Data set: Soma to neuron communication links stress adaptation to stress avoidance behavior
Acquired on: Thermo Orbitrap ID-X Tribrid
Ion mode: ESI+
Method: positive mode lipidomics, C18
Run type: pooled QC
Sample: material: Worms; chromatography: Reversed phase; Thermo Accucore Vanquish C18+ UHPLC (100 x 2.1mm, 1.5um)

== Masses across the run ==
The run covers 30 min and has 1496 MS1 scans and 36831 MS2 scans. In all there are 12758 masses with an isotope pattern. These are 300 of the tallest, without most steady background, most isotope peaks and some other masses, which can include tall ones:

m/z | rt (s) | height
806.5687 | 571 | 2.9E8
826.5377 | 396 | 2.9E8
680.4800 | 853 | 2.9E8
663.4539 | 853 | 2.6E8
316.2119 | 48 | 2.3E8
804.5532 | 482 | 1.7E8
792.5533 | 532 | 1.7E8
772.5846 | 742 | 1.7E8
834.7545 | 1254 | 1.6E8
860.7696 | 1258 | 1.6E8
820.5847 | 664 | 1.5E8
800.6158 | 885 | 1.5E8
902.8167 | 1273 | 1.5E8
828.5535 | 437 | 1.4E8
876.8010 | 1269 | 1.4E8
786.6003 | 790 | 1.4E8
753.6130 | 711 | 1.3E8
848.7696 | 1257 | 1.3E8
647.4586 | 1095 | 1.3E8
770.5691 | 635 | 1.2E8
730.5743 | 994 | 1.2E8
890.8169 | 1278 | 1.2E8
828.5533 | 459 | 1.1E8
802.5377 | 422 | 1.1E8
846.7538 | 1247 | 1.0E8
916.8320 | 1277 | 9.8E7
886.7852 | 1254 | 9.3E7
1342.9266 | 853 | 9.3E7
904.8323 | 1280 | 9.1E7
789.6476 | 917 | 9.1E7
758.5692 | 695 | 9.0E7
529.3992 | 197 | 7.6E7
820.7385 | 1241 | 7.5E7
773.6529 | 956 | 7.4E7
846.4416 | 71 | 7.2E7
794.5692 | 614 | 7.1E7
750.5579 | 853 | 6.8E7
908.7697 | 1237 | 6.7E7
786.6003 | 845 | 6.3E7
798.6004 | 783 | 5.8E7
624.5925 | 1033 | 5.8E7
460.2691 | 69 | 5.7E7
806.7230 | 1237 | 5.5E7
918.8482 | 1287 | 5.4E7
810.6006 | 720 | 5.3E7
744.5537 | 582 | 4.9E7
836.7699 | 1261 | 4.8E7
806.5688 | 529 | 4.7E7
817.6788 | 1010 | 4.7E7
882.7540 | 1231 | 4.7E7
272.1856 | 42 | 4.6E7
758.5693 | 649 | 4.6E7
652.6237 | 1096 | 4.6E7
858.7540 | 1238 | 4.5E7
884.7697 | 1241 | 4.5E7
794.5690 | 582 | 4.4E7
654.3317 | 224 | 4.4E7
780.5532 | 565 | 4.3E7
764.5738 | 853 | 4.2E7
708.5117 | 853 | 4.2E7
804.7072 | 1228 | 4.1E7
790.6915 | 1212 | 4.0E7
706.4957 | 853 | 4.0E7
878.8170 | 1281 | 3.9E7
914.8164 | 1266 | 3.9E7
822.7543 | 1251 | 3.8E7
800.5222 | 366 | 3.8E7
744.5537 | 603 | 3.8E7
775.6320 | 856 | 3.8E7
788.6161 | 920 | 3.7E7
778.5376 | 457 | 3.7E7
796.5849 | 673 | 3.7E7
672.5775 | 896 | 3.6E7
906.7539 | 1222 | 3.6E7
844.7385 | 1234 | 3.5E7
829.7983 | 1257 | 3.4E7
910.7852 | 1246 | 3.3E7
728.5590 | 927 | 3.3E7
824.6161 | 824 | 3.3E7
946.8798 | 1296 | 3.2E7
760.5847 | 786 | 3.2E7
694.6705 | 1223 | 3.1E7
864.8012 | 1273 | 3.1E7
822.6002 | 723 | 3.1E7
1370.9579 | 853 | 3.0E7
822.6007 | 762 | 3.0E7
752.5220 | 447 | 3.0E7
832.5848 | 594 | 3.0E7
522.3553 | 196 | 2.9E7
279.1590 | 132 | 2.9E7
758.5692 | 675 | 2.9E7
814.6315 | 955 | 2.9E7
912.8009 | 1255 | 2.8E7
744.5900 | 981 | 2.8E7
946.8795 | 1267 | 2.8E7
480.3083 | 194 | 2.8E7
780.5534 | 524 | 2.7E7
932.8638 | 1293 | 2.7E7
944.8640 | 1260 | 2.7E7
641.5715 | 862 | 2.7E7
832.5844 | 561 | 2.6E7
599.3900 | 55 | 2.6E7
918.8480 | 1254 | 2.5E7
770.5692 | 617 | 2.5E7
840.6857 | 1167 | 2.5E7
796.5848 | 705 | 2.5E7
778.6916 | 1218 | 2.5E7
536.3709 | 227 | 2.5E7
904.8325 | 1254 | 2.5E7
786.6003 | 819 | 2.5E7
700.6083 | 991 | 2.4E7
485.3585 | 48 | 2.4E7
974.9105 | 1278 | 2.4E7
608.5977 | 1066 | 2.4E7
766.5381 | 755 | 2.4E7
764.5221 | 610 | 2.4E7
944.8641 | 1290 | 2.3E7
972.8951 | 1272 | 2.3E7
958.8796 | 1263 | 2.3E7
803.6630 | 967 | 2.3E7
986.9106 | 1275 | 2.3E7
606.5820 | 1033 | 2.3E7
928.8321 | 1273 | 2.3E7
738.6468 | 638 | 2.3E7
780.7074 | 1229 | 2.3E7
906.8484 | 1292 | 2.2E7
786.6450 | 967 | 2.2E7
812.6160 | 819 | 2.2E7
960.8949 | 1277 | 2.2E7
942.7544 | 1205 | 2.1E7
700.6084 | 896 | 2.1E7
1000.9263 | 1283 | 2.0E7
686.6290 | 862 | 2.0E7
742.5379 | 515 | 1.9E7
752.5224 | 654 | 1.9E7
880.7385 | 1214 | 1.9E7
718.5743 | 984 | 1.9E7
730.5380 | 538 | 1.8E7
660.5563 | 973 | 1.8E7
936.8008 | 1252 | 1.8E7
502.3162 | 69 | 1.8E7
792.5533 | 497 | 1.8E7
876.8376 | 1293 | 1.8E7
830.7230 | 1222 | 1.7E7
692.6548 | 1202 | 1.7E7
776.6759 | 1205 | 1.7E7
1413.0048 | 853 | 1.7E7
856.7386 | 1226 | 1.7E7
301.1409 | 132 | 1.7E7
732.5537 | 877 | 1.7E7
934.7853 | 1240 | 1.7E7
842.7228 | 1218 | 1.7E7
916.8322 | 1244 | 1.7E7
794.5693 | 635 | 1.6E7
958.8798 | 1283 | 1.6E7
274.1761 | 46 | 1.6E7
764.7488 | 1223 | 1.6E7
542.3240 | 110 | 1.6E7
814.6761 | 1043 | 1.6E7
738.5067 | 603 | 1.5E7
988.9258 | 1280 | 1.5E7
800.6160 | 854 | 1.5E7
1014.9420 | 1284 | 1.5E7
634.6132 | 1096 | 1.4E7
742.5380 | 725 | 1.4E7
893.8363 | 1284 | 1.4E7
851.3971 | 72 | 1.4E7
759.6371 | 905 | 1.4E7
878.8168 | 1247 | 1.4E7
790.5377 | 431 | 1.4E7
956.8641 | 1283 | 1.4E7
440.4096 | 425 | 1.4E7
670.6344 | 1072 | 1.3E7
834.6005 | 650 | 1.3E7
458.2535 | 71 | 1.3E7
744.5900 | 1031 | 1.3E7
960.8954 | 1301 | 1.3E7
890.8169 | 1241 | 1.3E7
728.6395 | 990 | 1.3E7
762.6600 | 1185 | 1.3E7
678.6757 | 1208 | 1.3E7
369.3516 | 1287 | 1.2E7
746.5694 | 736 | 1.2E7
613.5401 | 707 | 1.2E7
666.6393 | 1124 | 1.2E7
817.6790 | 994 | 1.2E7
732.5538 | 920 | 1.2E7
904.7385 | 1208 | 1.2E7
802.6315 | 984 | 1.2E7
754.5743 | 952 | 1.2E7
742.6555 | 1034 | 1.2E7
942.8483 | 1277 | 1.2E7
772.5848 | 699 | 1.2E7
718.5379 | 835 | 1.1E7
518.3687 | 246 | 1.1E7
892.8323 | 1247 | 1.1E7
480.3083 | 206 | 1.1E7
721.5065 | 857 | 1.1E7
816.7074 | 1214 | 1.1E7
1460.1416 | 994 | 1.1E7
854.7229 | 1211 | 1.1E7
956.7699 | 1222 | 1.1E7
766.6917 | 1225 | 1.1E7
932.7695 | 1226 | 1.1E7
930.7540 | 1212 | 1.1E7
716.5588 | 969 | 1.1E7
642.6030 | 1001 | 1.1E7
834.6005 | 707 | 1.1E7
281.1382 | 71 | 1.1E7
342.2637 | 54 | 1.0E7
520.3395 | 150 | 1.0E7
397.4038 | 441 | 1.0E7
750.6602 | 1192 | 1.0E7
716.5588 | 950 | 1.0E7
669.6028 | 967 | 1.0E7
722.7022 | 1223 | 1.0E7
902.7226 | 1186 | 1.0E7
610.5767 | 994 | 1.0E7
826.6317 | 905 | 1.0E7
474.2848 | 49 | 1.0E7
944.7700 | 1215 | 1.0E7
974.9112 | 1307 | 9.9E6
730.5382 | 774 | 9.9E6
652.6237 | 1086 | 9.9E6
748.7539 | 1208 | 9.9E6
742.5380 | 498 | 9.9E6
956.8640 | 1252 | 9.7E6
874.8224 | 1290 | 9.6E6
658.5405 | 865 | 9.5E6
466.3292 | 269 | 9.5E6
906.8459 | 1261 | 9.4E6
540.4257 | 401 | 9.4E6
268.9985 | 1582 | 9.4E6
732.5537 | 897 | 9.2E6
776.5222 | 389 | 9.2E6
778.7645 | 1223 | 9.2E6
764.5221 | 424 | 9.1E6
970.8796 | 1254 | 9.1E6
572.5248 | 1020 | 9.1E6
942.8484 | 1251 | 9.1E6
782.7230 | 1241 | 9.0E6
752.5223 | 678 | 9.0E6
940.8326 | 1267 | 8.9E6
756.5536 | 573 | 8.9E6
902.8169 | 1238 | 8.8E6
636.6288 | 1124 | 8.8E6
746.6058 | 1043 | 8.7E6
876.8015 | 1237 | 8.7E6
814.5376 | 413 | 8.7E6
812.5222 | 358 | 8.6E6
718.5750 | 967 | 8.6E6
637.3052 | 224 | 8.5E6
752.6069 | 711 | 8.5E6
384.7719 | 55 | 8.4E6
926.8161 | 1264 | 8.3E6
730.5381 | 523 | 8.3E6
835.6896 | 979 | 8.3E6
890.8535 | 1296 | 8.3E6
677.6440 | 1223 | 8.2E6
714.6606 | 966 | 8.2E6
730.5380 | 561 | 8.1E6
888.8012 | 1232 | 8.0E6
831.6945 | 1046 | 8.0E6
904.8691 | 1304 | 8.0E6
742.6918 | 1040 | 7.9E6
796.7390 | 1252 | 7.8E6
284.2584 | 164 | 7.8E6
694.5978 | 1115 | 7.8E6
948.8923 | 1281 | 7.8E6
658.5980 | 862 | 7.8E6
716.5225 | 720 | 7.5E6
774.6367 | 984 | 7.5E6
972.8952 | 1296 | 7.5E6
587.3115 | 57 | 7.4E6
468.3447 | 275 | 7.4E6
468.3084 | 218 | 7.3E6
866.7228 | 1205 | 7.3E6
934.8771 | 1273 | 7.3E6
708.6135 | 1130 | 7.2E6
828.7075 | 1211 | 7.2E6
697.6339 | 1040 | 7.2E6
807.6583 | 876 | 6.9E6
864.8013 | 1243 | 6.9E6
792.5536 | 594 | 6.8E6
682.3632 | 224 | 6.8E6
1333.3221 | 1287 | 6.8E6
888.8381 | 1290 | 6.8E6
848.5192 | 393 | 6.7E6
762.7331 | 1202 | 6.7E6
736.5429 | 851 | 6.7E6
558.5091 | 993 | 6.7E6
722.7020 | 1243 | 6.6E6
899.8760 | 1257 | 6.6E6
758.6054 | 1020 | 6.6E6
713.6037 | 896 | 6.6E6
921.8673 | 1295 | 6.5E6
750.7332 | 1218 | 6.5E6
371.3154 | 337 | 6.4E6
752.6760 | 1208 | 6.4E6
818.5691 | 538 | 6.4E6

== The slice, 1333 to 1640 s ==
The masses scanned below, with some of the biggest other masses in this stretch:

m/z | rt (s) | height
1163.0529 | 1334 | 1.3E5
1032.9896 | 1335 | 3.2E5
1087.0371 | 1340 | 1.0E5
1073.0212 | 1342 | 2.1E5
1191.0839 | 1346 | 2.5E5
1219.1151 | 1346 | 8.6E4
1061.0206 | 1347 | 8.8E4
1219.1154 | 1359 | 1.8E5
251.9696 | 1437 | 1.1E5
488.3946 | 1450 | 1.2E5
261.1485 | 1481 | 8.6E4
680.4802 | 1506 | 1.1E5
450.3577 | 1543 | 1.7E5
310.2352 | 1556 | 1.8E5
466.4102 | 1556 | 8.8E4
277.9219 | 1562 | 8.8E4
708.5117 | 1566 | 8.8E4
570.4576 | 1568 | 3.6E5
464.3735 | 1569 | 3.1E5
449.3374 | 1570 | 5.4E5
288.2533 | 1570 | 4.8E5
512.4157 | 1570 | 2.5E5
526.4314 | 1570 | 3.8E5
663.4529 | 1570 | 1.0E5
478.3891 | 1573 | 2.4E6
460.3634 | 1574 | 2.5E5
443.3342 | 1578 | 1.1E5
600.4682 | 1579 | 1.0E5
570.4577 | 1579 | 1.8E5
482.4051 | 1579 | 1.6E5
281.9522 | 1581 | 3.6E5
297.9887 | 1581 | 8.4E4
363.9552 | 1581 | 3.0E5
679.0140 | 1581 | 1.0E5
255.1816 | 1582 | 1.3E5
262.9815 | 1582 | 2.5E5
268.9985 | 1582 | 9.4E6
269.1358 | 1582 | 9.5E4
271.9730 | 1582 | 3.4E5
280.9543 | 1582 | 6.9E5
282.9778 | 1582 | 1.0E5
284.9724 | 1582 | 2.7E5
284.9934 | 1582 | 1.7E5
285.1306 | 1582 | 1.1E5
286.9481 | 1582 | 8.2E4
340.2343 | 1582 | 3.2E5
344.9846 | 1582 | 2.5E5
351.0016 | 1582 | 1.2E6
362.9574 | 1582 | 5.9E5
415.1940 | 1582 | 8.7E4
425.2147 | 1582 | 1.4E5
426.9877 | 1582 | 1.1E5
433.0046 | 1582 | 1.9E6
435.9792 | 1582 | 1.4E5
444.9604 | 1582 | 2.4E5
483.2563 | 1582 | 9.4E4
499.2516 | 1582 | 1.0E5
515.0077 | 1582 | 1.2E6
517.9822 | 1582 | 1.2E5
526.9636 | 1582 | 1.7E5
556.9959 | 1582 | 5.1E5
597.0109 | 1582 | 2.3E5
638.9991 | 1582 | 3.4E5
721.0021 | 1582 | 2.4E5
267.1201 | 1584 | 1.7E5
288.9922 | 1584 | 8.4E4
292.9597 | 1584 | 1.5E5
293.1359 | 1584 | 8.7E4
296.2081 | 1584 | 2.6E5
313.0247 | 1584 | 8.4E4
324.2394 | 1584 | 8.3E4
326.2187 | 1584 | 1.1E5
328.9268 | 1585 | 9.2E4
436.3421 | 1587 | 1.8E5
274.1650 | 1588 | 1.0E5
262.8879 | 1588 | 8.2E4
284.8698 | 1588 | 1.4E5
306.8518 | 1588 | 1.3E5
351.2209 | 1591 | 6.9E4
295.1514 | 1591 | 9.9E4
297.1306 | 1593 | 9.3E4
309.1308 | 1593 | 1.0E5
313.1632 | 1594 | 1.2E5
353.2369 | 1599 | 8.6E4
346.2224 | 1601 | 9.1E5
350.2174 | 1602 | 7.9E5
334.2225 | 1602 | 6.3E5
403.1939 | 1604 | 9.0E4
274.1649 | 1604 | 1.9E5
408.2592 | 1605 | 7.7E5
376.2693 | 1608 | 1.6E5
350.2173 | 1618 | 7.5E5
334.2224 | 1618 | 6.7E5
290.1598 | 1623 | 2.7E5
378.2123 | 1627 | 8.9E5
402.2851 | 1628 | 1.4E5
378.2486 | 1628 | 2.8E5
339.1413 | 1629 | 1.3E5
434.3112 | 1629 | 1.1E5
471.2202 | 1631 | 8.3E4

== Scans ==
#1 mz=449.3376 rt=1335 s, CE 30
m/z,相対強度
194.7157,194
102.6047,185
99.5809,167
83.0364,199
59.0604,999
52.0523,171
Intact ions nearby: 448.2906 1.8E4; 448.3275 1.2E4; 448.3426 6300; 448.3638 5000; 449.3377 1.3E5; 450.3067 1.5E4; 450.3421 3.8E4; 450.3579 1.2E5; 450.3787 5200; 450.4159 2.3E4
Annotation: Ion formula probably C26H45N2O4+. This scan alone may not settle the call. (p = 0.78)

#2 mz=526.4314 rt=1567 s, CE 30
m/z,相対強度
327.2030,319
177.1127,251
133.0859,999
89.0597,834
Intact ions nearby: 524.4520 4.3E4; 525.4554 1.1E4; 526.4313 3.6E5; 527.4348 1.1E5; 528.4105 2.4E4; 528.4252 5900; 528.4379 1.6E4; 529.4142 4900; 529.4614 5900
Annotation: C27H60NO8+; most likely C27H56O8 as [M+NH4]+. No structure assigned. (p = 0.99).
Candidates for C27H56O8 [M+NH4]+, with the chance of each:
- CCCCCCCCCCCCCOCCOCCOCCOCCOCCOCCOCCO: 0.19
- CCCCCCCCCCCC(C)OCCOCCOCCOCCOCCOCCOCCO (in silico): 0.10
- not listed: 0.71

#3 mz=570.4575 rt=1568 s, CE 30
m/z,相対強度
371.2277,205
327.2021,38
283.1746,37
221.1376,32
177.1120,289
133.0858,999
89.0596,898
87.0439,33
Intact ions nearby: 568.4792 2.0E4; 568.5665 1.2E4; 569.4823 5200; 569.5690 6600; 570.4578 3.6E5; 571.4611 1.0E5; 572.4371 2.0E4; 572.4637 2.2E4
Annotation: C29H64NO9+; most likely C29H60O9 as [M+NH4]+. No structure assigned. (p = 0.96).
Candidates for C29H60O9 [M+NH4]+, with the chance of each:
- CCCCCCCCCCCC(C)OCCOCCOCCOCCOCCOCCOCCOCCO: 0.26
- CCCCCCCCCCCCCOCCOCCOCCOCCOCCOCCOCCOCCO: 0.14
- CCCCCCCCCCC(CC)OCCOCCOCCOCCOCCOCCOCCOCCO (in silico): 0.04
- CCCCCCC(CCCCCC)OCCOCCOCCOCCOCCOCCOCCOCCO (in silico): 0.03
- not listed: 0.53

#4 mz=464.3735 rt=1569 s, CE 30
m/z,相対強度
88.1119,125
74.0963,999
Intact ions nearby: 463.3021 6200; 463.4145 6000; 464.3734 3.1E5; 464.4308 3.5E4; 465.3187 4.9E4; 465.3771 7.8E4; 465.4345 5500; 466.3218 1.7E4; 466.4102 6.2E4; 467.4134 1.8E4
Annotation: Fragments: 88.1119 C5H14N+, 74.0963 C4H12N+. Ion formula probably C28H50NO4+. (p = 0.75)

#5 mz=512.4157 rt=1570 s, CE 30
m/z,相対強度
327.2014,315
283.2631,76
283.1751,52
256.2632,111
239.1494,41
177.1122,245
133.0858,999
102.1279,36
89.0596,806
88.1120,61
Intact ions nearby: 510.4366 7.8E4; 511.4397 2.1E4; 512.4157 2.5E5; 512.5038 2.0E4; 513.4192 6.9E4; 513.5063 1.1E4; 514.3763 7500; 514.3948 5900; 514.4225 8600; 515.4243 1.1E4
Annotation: C26H58NO8+; most likely C26H54O8 as [M+NH4]+. No structure assigned. (p = 0.94) Likely class: Organooxygen compounds.

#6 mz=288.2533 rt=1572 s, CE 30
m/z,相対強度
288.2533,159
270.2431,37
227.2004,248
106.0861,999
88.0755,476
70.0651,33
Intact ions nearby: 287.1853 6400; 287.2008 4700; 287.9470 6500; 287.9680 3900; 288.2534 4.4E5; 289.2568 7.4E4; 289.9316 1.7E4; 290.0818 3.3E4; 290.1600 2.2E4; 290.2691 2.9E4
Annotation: Neutral formula C16H33NO3 ([M+H]+); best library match Lauryl diethanolamide, SMILES OCCN(CCO)C(=O)CCCCCCCCCCC. The spectrum does not place double bonds or branches.

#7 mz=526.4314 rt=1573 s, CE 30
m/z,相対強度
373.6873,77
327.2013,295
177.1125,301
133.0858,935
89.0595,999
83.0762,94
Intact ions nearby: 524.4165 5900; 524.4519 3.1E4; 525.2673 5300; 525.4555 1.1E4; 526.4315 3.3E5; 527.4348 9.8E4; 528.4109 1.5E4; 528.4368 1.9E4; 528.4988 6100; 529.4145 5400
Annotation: C27H60NO8+; most likely C27H56O8 as [M+NH4]+. No structure assigned. (p = 0.98).
Candidates for C27H56O8 [M+NH4]+, with the chance of each:
- CCCCCCCCCCCCCOCCOCCOCCOCCOCCOCCOCCO: 0.19
- CCCCCCCCCCCC(C)OCCOCCOCCOCCOCCOCCOCCO (in silico): 0.10
- not listed: 0.71

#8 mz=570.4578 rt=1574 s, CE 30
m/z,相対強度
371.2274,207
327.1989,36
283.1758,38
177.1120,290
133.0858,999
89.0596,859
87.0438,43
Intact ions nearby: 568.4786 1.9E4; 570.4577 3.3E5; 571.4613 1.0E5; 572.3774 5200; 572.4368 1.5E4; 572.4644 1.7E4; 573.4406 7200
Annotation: C29H64NO9+; most likely C29H60O9 as [M+NH4]+. No structure assigned. (p = 0.96).
Candidates for C29H60O9 [M+NH4]+, with the chance of each:
- CCCCCCCCCCCC(C)OCCOCCOCCOCCOCCOCCOCCOCCO: 0.26
- CCCCCCCCCCCCCOCCOCCOCCOCCOCCOCCOCCOCCO: 0.14
- CCCCCCCCCCC(CC)OCCOCCOCCOCCOCCOCCOCCOCCO (in silico): 0.04
- CCCCCCC(CCCCCC)OCCOCCOCCOCCOCCOCCOCCOCCO (in silico): 0.03
- not listed: 0.53

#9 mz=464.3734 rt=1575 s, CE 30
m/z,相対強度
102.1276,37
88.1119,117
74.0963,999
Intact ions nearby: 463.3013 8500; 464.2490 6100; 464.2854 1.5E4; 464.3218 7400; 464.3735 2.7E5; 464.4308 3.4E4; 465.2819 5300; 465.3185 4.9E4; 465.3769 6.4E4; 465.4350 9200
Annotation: Fragments: 88.1119 C5H14N+, 74.0963 C4H12N+. Ion formula probably C28H50NO4+. (p = 0.78)

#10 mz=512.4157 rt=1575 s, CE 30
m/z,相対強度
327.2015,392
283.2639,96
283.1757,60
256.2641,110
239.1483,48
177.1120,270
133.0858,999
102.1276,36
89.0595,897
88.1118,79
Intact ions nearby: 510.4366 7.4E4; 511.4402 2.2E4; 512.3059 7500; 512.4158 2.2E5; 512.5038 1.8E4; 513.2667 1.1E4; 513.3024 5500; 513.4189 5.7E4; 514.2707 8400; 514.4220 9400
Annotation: C26H58NO8+; most likely C26H54O8 as [M+NH4]+. No structure assigned. (p = 0.94)

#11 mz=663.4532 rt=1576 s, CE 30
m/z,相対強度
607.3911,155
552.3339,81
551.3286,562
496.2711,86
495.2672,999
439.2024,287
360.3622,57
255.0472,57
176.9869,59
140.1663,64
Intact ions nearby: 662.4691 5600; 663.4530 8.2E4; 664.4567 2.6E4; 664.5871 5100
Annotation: Neutral losses: C4H8 to 607.3911. Likely Tris(2,4-di-tert-butylphenyl)phosphate, CC(C)(C)c1ccc(OP(=O)(Oc2ccc(C(C)(C)C)cc2C(C)(C)C)Oc2ccc(C(C)(C)C)cc2C(C)(C)C)c(C(C)(C)C)c1 (C42H63O4P, [M+H]+). (p = 0.80).
Candidates for C42H63O4P [M+H]+, with the chance of each:
- Tris(2,4-di-tert-butylphenyl)phosphate, CC(C)(C)c1ccc(OP(=O)(Oc2ccc(C(C)(C)C)cc2C(C)(C)C)Oc2ccc(C(C)(C)C)cc2C(C)(C)C)c(C(C)(C)C)c1: 0.80
- not listed: 0.20

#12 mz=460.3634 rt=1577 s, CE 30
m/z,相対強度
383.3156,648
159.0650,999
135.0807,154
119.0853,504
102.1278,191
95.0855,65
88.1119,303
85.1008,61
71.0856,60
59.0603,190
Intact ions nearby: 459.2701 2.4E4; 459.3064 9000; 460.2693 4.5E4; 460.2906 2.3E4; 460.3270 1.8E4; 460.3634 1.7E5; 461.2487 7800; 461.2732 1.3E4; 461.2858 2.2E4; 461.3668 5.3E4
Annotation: The ion is C25H50NO6+. (p = 0.99)

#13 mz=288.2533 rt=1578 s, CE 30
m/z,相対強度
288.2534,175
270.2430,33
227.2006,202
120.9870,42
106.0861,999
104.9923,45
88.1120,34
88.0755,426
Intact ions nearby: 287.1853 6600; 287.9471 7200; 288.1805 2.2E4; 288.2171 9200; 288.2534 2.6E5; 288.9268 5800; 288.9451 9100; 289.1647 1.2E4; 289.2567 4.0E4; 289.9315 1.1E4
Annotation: Putatively Lauryl diethanolamide (C16H33NO3, [M+H]+): CCCCCCCCCCCC(=O)N(CCO)CCO The spectrum does not place double bonds or branches.

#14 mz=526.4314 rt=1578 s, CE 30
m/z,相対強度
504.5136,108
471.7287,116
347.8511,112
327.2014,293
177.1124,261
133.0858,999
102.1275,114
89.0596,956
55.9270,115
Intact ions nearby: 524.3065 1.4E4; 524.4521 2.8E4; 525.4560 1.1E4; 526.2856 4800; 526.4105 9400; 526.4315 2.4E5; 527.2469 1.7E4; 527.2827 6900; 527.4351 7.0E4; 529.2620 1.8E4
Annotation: C27H60NO8+; most likely C27H56O8 as [M+NH4]+. No structure assigned. (p = 0.96).
Candidates for C27H56O8 [M+NH4]+, with the chance of each:
- CCCCCCCCCCCCCOCCOCCOCCOCCOCCOCCOCCO: 0.19
- CCCCCCCCCCCC(C)OCCOCCOCCOCCOCCOCCOCCO (in silico): 0.10
- not listed: 0.71

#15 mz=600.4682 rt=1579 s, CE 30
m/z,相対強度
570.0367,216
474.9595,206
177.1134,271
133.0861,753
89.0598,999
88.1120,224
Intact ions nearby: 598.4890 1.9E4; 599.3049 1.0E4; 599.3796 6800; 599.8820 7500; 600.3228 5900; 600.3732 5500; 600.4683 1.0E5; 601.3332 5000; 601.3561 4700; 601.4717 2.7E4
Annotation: The ion is C30H66NO10+. (p = 0.99)

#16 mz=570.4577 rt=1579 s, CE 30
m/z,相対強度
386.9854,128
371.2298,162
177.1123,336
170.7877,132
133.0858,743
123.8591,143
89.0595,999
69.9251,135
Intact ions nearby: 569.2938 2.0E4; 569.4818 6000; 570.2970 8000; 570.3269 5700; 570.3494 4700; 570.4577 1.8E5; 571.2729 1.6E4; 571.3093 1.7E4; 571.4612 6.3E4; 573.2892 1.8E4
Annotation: C29H64NO9+; most likely C29H60O9 as [M+NH4]+. No structure assigned. (p = 0.93).
Candidates for C29H60O9 [M+NH4]+, with the chance of each:
- CCCCCCCCCCCC(C)OCCOCCOCCOCCOCCOCCOCCOCCO: 0.26
- CCCCCCCCCCCCCOCCOCCOCCOCCOCCOCCOCCOCCO: 0.14
- CCCCCCCCCCC(CC)OCCOCCOCCOCCOCCOCCOCCOCCO (in silico): 0.04
- CCCCCCC(CCCCCC)OCCOCCOCCOCCOCCOCCOCCOCCO (in silico): 0.03
- not listed: 0.53

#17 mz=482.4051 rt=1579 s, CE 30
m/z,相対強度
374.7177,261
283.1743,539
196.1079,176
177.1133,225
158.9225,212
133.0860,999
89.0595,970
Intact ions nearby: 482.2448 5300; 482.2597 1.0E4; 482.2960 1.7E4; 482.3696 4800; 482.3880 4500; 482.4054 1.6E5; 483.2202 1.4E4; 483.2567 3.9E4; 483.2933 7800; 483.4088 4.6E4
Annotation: C25H56NO7+; most likely C25H52O7 as [M+NH4]+. No structure assigned. (p = 0.91).
Candidates for C25H52O7 [M+NH4]+, with the chance of each:
- CCCCCCCCCCCCCOCCOCCOCCOCCOCCOCCO: 0.28
- CCCCCCCCCCCC(C)OCCOCCOCCOCCOCCOCCO (in silico): 0.06
- not listed: 0.66

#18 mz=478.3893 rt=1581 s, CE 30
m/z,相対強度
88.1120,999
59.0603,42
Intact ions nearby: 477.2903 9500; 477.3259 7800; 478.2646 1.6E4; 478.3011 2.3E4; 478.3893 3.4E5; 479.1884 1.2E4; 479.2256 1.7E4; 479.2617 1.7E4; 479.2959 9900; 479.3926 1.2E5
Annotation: The ion is C29H52NO4+. (p = 0.97)

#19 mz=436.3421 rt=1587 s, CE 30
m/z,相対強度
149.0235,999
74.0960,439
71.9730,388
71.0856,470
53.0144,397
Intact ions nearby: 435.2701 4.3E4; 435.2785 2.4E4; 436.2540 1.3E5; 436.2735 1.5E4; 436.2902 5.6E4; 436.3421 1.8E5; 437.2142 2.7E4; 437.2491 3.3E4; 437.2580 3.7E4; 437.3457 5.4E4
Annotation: The ion is C26H46NO4+. (p = 0.96)

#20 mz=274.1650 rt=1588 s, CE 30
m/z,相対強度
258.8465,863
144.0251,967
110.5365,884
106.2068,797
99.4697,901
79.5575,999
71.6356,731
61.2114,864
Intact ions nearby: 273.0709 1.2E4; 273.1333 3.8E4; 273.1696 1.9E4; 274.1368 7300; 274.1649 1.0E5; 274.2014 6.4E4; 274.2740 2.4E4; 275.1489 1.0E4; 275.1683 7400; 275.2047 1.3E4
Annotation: Ion formula probably C13H24NO5+. This scan alone may not settle the call. Much of the strong signal is not assigned to this ion. The spectrum may be mixed.

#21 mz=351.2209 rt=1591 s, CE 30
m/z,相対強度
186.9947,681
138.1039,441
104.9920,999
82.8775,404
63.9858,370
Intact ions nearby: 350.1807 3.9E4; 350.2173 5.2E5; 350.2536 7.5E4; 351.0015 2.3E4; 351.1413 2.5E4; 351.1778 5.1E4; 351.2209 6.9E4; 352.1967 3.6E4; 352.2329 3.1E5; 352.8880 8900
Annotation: The ion is C16H32NO7+. The selected precursor is its M+1 isotope peak. The spectrum may be mixed.

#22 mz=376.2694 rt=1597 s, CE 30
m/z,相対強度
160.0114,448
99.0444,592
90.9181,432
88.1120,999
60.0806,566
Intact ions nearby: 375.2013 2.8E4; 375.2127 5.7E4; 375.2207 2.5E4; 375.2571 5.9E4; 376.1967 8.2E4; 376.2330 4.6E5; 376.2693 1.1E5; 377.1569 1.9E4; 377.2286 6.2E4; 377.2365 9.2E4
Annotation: The ion is C19H38NO6+. (p = 0.90)

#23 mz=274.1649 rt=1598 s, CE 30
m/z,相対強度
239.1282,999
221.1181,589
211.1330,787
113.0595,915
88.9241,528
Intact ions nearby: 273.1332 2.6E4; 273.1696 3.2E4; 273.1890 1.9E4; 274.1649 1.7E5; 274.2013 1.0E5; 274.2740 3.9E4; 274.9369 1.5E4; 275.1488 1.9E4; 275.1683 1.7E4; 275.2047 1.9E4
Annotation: The ion is C13H24NO5+. (p = 0.97)

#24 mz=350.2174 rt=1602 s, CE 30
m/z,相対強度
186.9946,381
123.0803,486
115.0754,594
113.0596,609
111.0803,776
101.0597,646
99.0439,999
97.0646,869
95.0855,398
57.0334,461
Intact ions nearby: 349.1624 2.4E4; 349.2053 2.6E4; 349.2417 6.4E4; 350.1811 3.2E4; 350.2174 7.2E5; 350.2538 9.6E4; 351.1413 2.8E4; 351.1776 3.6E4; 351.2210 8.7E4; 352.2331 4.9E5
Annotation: Peaks explained: 111.0803 C7H11O+, 99.0439 C5H7O2+, 97.0646 C6H9O+. The ion is C16H32NO7+. (p = 1.00)

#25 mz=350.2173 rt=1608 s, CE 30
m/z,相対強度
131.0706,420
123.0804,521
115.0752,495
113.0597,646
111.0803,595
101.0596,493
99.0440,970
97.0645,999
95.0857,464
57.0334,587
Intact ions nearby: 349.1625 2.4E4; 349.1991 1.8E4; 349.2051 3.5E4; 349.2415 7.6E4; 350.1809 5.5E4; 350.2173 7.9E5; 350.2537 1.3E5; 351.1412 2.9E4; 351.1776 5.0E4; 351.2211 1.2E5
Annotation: Assigned product ions: 113.0597 C6H9O2+, 99.0440 C5H7O2+, 97.0645 C6H9O+. The ion is C16H32NO7+. (p = 1.00)

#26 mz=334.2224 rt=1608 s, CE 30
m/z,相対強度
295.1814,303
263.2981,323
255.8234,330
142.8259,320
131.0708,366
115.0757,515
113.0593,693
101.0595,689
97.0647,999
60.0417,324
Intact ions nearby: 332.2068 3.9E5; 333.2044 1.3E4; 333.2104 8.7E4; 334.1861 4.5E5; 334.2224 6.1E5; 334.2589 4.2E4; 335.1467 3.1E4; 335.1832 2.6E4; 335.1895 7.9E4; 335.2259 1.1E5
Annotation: Assigned product ions: 113.0593 C6H9O2+, 101.0595 C5H9O2+, 97.0647 C6H9O+. The ion is C16H32NO6+. (p = 0.95)

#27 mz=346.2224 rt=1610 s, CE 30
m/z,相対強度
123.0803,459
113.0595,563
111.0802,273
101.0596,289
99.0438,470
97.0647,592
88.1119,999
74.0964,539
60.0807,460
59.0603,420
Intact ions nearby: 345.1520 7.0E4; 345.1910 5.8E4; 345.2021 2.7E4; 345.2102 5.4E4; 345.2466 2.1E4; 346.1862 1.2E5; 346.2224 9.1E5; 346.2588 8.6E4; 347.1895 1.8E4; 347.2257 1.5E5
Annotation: Ion formula probably C17H32NO6+. This ion alone may not settle the call. (p = 0.82)

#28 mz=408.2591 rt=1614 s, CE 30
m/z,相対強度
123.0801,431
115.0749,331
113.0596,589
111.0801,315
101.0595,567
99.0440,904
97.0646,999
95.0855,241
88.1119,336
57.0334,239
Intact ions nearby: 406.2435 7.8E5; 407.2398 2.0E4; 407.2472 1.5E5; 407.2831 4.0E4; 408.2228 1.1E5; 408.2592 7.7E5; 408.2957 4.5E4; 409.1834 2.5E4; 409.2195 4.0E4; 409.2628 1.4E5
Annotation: The ion is C19H38NO8+. (p = 0.99)

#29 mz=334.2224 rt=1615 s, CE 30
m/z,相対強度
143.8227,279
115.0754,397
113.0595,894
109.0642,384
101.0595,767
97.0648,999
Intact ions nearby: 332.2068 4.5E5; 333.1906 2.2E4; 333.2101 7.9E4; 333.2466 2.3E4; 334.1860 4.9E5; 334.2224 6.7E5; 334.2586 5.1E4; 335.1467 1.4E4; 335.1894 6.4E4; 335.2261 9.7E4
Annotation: Ion formula probably C16H32NO6+. (p = 0.89)

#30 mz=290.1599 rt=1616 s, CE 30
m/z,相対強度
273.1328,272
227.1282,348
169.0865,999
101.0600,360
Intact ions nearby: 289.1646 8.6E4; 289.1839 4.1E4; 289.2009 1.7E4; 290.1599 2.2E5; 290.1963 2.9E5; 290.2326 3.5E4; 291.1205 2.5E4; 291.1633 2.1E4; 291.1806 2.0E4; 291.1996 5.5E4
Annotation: The ion is C13H24NO6+. (p = 0.97)

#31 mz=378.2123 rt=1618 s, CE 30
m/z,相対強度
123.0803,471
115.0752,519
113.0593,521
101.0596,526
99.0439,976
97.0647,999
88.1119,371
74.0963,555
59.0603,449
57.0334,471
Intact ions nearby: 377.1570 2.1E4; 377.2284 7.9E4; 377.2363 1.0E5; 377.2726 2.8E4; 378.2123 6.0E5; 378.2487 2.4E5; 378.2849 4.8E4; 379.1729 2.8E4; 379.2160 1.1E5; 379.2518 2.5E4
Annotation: Peaks explained: 113.0593 C6H9O2+, 101.0596 C5H9O2+, 99.0439 C5H7O2+, 97.0647 C6H9O+. The ion is C17H32NO8+. (p = 0.91)

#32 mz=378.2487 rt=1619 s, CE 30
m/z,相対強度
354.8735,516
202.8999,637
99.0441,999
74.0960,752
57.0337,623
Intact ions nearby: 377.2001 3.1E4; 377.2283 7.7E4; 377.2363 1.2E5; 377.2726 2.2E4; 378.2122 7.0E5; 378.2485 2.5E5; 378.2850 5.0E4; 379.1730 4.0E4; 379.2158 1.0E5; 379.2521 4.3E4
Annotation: The ion is C18H36NO7+. (p = 0.90)

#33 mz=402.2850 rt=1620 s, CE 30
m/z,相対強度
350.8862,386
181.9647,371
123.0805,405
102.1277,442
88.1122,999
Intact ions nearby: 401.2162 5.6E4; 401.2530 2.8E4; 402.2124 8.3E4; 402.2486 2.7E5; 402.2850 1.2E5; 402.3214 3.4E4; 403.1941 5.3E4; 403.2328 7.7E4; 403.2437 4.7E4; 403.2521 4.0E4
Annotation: Peaks explained: 123.0805 C8H11O+, 102.1277 C6H16N+, 88.1122 C5H14N+. The ion is C21H40NO6+. (p = 0.91)

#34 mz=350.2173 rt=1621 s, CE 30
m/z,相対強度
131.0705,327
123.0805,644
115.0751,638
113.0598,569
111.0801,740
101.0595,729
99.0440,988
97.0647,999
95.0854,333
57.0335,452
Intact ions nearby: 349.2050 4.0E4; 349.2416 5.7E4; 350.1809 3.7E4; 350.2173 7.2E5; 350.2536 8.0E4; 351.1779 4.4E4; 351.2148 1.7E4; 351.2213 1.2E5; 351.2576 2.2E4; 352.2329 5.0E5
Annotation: The ion is C16H32NO7+. (p = 1.00)

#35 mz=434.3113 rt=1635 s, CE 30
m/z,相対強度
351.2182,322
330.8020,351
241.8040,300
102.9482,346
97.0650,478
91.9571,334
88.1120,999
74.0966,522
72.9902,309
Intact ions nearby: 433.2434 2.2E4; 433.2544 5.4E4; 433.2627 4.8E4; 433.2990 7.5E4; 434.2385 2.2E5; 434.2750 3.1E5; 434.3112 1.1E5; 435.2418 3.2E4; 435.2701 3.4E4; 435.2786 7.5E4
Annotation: Fragments: 97.0650 C6H9O+, 88.1120 C5H14N+, 74.0966 C4H12N+. Ion formula probably C22H44NO7+. (p = 0.53) The spectrum may be mixed.

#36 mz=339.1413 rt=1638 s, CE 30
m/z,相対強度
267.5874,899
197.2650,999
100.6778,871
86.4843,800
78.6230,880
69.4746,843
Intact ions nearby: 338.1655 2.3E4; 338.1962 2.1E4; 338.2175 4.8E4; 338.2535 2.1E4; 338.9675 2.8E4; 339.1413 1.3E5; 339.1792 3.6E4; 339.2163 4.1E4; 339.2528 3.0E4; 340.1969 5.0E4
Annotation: The ion is C15H24NaO7+. This ion alone may not settle the call. Much of the strong signal is not assigned to this ion. The spectrum may be mixed.

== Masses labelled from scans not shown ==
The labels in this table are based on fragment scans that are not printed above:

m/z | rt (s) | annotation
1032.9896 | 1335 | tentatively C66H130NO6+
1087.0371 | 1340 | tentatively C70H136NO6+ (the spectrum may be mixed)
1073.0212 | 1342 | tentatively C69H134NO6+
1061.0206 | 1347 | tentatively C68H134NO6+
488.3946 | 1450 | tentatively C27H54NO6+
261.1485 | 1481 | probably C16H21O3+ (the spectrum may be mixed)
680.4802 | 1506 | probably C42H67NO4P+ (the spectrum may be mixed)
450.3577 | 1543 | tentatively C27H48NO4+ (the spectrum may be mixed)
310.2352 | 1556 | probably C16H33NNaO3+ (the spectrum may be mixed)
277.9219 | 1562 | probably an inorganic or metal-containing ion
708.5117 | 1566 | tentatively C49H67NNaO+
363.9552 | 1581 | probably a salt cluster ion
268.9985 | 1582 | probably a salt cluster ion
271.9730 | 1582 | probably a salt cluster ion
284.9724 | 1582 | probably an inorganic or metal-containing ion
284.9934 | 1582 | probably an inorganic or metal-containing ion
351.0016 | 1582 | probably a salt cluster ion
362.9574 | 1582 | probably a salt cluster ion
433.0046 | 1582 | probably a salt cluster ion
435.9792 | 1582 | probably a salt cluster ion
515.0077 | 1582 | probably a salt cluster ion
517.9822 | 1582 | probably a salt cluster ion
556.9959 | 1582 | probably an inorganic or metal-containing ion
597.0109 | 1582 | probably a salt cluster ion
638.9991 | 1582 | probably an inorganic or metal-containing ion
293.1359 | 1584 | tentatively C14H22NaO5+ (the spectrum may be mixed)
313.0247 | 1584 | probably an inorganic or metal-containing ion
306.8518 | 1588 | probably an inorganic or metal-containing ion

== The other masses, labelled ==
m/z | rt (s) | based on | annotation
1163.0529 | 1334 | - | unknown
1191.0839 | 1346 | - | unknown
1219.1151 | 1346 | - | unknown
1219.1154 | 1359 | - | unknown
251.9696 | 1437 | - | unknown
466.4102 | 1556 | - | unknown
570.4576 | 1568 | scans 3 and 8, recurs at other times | probably C29H60O9 [M+NH4]+ (perhaps background, or a peak's tail)
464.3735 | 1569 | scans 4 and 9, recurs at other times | tentatively C28H50NO4+ (perhaps background, or a peak's tail)
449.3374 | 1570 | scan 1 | tentatively C26H45N2O4+
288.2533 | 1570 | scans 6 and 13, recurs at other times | putatively Lauryl diethanolamide or an isomer, C16H33NO3 [M+H]+, usually a lab contaminant (perhaps background, or a peak's tail)
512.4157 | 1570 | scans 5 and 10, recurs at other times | probably C26H54O8 [M+NH4]+ (perhaps background, or a peak's tail)
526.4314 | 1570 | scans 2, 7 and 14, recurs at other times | probably C27H56O8 [M+NH4]+ (perhaps background, or a peak's tail)
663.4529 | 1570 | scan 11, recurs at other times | likely Tris(2,4-di-tert-butylphenyl)phosphate, C42H63O4P [M+H]+, usually a lab contaminant (perhaps background, or a peak's tail)
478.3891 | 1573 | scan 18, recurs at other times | C29H52NO4+ (perhaps background, or a peak's tail)
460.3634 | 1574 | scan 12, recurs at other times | C25H50NO6+ (perhaps background, or a peak's tail)
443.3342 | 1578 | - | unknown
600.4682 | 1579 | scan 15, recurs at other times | C30H66NO10+ (perhaps background, or a peak's tail)
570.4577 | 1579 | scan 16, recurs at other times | probably C29H60O9 [M+NH4]+ (perhaps background, or a peak's tail)
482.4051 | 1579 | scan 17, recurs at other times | probably C25H52O7 [M+NH4]+ (perhaps background, or a peak's tail)
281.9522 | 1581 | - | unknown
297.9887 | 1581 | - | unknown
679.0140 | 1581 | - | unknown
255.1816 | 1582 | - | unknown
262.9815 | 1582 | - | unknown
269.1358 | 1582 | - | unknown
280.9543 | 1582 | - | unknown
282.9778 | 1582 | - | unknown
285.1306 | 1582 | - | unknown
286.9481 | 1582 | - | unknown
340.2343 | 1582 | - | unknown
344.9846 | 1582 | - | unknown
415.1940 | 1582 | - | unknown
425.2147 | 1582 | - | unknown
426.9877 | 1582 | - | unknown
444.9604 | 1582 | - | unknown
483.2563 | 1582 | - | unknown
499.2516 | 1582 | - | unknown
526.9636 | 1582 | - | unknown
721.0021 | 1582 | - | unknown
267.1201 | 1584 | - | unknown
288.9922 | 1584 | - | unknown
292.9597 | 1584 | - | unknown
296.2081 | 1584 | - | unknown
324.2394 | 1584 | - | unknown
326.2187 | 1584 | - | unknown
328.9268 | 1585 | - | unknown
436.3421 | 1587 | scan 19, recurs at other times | C26H46NO4+ (perhaps background, or a peak's tail)
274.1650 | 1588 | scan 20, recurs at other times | tentatively C13H24NO5+ (the spectrum may be mixed) (perhaps background, or a peak's tail)
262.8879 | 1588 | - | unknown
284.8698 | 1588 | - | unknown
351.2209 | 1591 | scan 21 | perhaps an isotope peak of C16H32NO7+
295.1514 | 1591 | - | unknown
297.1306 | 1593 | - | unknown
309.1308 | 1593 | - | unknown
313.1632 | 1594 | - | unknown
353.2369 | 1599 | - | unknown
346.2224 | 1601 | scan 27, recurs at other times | tentatively C17H32NO6+ (perhaps background, or a peak's tail)
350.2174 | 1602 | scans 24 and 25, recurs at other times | C16H32NO7+ (perhaps background, or a peak's tail)
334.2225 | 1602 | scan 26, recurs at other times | C16H32NO6+ (perhaps background, or a peak's tail)
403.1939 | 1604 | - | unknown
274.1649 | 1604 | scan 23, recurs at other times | C13H24NO5+ (perhaps background, or a peak's tail)
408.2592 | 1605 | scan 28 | C19H38NO8+
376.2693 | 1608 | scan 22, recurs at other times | C19H38NO6+ (perhaps background, or a peak's tail)
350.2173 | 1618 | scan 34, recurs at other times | C16H32NO7+ (perhaps background, or a peak's tail)
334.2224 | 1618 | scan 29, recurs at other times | tentatively C16H32NO6+ (perhaps background, or a peak's tail)
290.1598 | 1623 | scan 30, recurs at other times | C13H24NO6+ (perhaps background, or a peak's tail)
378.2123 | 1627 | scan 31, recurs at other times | C17H32NO8+ (perhaps background, or a peak's tail)
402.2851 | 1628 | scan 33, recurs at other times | C21H40NO6+ (perhaps background, or a peak's tail)
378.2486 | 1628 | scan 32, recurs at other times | C18H36NO7+ (perhaps background, or a peak's tail)
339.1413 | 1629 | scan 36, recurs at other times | probably C15H24NaO7+ (the spectrum may be mixed) (perhaps background, or a peak's tail)
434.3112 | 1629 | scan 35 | tentatively C22H44NO7+ (the spectrum may be mixed)
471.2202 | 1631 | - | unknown